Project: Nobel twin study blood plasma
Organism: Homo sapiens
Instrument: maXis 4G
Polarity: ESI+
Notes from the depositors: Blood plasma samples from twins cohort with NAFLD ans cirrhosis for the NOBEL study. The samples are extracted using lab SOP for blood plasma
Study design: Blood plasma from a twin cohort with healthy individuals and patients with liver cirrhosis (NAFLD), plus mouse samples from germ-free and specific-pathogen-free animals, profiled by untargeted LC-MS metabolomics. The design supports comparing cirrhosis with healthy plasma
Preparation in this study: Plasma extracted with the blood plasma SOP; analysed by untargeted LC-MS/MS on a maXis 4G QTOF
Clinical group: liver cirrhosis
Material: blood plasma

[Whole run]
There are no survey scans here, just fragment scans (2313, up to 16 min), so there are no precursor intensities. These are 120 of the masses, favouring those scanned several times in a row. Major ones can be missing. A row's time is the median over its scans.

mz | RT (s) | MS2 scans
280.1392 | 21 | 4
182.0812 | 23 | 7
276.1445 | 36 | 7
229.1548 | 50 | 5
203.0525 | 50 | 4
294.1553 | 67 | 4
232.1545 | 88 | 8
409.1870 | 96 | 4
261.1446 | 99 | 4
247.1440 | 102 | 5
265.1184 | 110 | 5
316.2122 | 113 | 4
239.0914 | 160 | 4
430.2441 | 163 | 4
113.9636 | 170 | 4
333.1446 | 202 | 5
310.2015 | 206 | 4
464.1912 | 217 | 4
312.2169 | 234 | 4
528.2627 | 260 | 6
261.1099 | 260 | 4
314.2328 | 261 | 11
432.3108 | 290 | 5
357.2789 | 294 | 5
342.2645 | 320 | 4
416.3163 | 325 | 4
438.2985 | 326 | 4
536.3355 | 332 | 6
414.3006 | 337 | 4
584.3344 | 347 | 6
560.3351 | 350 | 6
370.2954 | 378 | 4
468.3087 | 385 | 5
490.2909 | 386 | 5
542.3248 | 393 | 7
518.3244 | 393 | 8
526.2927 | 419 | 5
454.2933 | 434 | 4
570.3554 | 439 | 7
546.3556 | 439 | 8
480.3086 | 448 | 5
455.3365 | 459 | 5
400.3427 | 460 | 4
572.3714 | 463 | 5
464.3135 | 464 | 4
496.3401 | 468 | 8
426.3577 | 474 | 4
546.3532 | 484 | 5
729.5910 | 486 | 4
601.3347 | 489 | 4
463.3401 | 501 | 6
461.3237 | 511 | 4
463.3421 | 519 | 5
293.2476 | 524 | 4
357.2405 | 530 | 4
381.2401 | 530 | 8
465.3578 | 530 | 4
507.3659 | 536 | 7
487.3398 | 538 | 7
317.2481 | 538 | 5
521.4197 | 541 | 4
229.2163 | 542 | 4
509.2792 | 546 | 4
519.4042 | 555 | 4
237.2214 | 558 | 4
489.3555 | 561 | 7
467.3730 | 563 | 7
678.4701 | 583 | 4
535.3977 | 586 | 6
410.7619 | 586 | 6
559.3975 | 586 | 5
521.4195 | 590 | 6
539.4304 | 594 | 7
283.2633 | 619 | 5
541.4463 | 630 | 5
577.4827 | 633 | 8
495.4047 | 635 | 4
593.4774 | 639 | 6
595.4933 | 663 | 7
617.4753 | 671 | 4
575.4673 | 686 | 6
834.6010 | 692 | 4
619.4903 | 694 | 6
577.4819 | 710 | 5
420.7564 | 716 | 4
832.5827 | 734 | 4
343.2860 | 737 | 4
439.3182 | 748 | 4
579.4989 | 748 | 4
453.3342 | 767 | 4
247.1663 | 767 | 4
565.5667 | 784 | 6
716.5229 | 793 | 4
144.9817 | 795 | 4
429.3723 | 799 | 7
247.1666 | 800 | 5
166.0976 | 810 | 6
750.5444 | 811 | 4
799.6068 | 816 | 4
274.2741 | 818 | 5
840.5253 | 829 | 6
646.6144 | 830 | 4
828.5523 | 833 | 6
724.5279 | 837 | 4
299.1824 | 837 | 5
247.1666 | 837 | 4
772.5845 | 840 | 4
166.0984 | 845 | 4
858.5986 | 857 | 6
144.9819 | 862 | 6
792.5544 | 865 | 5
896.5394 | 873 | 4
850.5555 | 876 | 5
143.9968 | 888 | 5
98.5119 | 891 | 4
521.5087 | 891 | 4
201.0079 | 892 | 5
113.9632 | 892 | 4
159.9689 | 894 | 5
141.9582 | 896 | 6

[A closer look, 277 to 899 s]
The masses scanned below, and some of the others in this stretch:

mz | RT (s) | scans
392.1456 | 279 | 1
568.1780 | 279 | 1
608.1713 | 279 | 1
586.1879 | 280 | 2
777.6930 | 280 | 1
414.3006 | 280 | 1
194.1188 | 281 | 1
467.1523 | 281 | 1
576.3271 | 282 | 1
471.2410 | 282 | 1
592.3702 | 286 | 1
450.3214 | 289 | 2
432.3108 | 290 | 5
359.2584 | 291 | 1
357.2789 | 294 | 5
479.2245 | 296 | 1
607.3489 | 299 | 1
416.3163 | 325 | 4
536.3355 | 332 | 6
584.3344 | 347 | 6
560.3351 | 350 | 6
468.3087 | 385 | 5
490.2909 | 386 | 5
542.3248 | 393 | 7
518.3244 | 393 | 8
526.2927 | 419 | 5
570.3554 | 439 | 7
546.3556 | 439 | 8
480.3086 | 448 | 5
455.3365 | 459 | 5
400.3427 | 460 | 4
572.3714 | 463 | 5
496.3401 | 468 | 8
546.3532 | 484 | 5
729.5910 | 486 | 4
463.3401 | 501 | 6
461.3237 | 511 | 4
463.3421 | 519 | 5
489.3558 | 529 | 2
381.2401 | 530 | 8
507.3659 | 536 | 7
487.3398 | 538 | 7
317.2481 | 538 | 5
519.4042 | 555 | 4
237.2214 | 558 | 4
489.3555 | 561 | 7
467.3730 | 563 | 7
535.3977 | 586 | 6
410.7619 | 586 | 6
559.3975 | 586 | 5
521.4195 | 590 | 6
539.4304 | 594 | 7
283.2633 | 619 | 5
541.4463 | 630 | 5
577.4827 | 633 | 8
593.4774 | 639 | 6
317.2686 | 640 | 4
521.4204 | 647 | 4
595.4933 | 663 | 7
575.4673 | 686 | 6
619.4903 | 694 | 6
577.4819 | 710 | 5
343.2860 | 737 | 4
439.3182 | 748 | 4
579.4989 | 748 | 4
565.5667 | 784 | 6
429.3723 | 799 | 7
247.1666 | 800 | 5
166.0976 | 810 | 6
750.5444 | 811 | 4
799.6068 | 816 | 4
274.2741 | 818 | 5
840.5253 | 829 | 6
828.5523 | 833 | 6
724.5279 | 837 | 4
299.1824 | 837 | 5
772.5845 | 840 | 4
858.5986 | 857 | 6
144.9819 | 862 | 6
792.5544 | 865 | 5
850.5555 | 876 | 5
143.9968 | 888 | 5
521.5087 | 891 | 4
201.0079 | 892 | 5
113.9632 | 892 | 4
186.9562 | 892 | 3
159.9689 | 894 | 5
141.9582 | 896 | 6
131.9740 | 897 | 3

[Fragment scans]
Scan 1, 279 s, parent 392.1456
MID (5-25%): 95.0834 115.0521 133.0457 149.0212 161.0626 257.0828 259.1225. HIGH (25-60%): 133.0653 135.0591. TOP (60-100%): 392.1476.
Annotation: Not annotated.

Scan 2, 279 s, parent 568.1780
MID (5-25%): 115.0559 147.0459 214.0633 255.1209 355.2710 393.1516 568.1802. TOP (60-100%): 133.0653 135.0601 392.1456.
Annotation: [M+H-H2O]+ of C30H29F2NO9; a weak lead is ezetimibe phenoxy glucuronide, O=C(O)C1OC(Oc2ccc(C3C(CCC(O)c4ccc(F)cc4)C(=O)N3c3ccc(F)cc3)cc2)C(O)C(O)C1O or something close to it.
Assigned peaks: 568.1802: C30H28F2NO8+ precursor; 392.1456: C24H20F2NO2+; 147.0459: C6H8FO3+; 135.0601: C9H8F+; 115.0559: C6H8FO+

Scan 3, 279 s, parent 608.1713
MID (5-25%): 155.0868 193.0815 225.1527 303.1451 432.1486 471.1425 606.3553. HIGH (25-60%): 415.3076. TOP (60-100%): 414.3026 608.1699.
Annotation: Best ion formula, uncertain: C30H29F2NNaO9+. Another ion of the same compound would help confirm this.

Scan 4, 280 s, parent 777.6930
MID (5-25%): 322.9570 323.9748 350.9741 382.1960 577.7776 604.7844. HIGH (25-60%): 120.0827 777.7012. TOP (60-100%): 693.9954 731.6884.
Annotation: No annotation.

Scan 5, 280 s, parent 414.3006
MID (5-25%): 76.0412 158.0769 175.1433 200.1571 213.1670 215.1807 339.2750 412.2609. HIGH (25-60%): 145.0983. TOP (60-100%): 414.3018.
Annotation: The ion is C26H40NO3+. A better scan would help confirm this. Some main peaks are unassigned, so the spectrum may be mixed.

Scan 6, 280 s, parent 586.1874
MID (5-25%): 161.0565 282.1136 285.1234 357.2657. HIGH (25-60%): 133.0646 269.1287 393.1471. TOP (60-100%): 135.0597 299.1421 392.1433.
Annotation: Best ion formula, uncertain: C30H30F2NO9+.
Assigned peaks: 392.1433: C27H19FNO+; 299.1421: C22H19O+; 135.0597: C9H8F+; 133.0646: C9H9O+
Candidates for C30H29F2NO9 [M+H]+, with the chance of each: ezetimibe phenoxy glucuronide, O=C(O)C1OC(Oc2ccc(C3C(CCC(O)c4ccc(F)cc4)C(=O)N3c3ccc(F)cc3)cc2)C(O)C(O)C1O 0.38; O=C(O)C1OC(OC(CCC2C(=O)N(c3ccc(F)cc3)C2c2ccc(O)cc2)c2ccc(F)cc2)C(O)C(O)C1O 0.03; not listed 0.59

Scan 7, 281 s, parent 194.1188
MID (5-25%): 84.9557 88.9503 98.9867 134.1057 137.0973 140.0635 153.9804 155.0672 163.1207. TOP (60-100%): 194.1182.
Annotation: Likely inorganic or metal-containing ion. A better scan would help confirm this.

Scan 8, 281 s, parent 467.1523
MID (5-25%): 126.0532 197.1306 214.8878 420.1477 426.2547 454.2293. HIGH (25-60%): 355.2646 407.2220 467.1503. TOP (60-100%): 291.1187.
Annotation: Best ion formula, uncertain: C20H28NaO11+. Some main peaks are unassigned, so the spectrum may be mixed.

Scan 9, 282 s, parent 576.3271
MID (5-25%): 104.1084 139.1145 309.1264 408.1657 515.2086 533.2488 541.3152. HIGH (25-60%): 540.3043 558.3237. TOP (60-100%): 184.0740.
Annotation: Best ion formula, uncertain: C28H51NO9P+. A better scan would help confirm this.

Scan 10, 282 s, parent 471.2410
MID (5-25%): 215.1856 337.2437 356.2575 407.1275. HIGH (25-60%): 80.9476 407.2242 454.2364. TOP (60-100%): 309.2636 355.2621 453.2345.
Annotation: Best ion formula, uncertain: C24H39O7S+.

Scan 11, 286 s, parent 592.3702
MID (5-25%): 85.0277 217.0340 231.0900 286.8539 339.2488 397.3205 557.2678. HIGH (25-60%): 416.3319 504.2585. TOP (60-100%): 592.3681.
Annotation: By mass alone: 85.0277 C4H5O2+.

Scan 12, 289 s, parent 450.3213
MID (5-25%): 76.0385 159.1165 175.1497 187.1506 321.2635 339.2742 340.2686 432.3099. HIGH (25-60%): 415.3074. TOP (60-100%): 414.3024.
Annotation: The ion is C26H44NO5+.

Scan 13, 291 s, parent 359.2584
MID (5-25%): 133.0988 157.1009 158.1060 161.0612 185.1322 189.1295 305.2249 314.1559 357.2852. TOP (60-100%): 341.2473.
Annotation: Ion C23H35O3+, likely [M+H]+ of C23H34O3; structure open.
Assigned peaks: 341.2473: C23H33O2+ loss of H2O; 305.2249: C23H29+ loss of 3 H2O; 185.1322: C14H17+; 157.1009: C12H13+
Candidates for C23H34O3 [M+H]+, with the chance of each: 11beta-Hydroxy-6alpha,11-dimethylpregn-4-ene-3,20-dione, CC(=O)C1CCC2C3CC(C)C4=CC(=O)CCC4(C)C3C(C)(O)CC12C 0.20; CC(=O)C1CCC2(C)C(CCC3C4CCC(C(C)=O)C4(C)CC(=O)C32)C1 0.13; not listed 0.67

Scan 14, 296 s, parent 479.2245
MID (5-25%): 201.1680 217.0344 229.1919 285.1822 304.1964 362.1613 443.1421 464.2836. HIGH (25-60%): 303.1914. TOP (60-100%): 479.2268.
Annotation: Best ion formula, uncertain: C23H36NaO9+.

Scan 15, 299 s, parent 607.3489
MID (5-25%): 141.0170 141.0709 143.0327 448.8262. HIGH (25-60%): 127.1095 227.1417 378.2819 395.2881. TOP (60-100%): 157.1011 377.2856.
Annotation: Best ion formula, uncertain: C33H51O10+. A better scan would help confirm this.

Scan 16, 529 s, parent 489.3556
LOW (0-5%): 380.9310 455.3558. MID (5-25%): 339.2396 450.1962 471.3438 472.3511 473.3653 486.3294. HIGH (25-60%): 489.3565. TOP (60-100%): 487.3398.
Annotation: Best ion formula, uncertain: C28H50NaO5+.

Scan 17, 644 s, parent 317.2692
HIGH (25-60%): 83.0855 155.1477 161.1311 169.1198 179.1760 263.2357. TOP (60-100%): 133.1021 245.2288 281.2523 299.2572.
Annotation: Best ion formula, uncertain: C18H37O4+.

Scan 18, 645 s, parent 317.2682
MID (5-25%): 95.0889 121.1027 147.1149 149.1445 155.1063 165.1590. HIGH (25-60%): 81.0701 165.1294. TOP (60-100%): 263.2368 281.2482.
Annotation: [M+H]+ of C18H36O4; a weak lead is 9,10-Dihydroxystearic acid, CCCCCCCCC(O)C(O)CCCCCCCC(=O)O or something close to it. Some main peaks are unassigned, so the spectrum may be mixed.

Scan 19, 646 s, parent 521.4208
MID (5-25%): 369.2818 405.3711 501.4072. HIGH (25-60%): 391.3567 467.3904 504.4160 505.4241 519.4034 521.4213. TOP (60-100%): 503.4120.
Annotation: The ion is C32H57O5+. A better scan would help confirm this.

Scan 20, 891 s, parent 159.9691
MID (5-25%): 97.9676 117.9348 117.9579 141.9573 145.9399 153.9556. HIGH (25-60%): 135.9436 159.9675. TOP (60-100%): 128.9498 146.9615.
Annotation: Likely inorganic or metal-containing ion.

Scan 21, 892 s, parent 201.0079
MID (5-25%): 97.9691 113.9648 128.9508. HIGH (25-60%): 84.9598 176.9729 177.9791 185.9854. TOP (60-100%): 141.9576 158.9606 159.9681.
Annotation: Likely inorganic or metal-containing ion.

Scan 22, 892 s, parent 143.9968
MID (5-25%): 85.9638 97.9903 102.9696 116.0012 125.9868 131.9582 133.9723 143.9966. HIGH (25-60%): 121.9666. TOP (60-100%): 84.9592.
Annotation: Likely inorganic or metal-containing ion.

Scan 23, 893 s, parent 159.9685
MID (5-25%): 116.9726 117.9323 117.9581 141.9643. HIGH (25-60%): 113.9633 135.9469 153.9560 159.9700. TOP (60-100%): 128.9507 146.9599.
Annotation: Likely inorganic or metal-containing ion.

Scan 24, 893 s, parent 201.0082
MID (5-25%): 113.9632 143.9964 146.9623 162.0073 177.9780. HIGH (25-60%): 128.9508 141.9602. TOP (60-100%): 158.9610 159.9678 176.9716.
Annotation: Likely inorganic or metal-containing ion.

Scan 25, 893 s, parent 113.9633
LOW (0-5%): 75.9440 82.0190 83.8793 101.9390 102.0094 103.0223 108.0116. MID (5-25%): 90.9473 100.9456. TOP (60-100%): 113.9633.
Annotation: Reads as iron adduct ion (FeC2H4NO+). A better scan would help confirm this.

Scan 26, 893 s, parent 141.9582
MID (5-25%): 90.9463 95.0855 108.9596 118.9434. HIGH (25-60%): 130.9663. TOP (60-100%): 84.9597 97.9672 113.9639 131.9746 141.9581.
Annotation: Likely inorganic or metal-containing ion.

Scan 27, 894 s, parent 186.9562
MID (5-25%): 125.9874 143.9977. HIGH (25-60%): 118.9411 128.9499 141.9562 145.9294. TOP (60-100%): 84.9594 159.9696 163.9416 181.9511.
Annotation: Likely inorganic or metal-containing ion.

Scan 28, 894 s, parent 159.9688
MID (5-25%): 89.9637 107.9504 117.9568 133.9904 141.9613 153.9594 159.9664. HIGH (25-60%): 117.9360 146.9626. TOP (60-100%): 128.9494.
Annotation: Likely inorganic or metal-containing ion.

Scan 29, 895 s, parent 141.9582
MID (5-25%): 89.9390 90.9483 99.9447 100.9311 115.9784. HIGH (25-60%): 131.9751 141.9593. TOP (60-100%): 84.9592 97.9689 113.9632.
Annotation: Likely inorganic or metal-containing ion.

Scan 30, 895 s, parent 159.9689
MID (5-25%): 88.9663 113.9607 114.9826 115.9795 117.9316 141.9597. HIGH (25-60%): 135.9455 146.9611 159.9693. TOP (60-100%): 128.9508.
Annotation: Likely inorganic or metal-containing ion.

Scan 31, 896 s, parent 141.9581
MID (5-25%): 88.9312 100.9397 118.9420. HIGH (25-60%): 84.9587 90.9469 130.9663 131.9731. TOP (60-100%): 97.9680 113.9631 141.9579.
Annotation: Likely inorganic or metal-containing ion.

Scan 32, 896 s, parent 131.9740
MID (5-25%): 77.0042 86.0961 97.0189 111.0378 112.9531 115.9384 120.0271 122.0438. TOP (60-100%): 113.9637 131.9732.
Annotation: Reads as iron adduct ion (FeC2H6NO2+). A better scan would help confirm this.

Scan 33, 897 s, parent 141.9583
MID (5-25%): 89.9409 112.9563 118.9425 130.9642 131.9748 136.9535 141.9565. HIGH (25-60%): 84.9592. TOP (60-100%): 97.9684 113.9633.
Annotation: Likely inorganic or metal-containing ion. A better scan would help confirm this.

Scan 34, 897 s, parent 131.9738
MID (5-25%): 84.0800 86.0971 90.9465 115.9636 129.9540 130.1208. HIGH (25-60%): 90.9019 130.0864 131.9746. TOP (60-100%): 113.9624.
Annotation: Likely inorganic or metal-containing ion.

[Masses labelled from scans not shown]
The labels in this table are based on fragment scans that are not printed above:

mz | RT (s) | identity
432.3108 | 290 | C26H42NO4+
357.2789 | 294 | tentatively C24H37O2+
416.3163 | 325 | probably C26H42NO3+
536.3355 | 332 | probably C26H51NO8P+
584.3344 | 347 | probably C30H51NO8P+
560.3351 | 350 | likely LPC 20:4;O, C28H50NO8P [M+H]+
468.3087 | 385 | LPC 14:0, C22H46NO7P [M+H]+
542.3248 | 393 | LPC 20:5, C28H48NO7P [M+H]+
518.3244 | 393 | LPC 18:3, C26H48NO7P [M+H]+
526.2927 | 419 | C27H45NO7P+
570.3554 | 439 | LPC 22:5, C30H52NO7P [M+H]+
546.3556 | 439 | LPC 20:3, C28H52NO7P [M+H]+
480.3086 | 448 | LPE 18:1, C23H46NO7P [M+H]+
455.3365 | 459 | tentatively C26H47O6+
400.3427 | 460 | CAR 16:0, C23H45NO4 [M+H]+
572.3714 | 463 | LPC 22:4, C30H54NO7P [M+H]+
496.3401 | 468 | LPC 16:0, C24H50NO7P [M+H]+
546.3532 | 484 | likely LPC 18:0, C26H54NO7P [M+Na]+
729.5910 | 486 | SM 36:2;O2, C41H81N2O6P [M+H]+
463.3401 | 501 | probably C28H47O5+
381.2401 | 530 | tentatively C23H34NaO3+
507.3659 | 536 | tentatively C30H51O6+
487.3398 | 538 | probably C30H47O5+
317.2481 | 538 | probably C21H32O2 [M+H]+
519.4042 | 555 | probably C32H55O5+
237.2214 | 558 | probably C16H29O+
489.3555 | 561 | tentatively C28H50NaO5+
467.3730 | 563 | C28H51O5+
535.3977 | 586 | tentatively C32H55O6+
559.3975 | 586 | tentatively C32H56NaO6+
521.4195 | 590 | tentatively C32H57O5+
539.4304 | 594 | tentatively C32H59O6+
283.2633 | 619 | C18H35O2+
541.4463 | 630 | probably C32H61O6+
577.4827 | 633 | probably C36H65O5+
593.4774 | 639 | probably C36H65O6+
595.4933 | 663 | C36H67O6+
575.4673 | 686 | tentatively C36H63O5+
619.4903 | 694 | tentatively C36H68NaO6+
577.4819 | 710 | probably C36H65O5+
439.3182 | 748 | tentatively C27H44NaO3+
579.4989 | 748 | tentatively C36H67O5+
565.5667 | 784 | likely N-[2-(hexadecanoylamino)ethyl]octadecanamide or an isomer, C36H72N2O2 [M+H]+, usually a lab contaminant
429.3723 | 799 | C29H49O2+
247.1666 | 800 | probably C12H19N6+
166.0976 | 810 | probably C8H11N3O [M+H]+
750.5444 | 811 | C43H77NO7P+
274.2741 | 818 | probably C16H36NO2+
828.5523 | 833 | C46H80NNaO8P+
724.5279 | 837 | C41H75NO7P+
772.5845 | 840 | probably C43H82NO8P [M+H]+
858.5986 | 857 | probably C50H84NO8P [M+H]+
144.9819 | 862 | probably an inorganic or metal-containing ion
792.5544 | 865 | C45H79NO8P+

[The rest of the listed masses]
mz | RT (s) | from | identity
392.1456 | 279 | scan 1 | unassigned
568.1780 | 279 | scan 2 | tentatively ezetimibe phenoxy glucuronide or an isomer, C30H29F2NO9 [M+H-H2O]+
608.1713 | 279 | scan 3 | tentatively C30H29F2NNaO9+
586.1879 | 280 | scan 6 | tentatively C30H30F2NO9+
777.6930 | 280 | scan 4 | unassigned
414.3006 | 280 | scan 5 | probably C26H40NO3+ (the spectrum may be mixed)
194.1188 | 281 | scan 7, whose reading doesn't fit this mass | unassigned
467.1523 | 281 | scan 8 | tentatively C20H28NaO11+ (the spectrum may be mixed)
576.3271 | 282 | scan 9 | tentatively C28H51NO9P+
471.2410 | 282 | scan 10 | tentatively C24H39O7S+
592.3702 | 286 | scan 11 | unassigned
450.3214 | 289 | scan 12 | probably C26H44NO5+
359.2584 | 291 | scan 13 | probably C23H34O3 [M+H]+
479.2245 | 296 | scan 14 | tentatively C23H36NaO9+
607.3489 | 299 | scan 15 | tentatively C33H51O10+
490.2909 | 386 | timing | probably [M+Na]+ of the molecule that gives 468.3087 (LPC 14:0)
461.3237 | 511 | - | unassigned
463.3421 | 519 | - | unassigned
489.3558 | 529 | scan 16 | tentatively C28H50NaO5+
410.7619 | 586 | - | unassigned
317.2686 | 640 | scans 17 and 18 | tentatively 9,10-Dihydroxystearic acid or an isomer, C18H36O4 [M+H]+ (the spectrum may be mixed)
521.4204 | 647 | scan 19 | probably C32H57O5+
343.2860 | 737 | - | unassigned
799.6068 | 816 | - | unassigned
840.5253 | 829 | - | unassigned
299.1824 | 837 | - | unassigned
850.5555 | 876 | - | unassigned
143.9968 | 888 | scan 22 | probably an inorganic or metal-containing ion
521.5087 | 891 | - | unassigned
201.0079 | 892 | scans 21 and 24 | probably an inorganic or metal-containing ion
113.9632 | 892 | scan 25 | probably an iron adduct ion
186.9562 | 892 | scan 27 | probably an inorganic or metal-containing ion
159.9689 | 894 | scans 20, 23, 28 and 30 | probably an inorganic or metal-containing ion
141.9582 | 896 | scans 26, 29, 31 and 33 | probably an inorganic or metal-containing ion
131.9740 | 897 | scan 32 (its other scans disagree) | probably an iron adduct ion

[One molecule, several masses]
- At 385 s, 2 masses probably come from one molecule, LPC 14:0 (C22H46NO7P): 468.3087 [M+H]+ and 490.2909 [M+Na]+.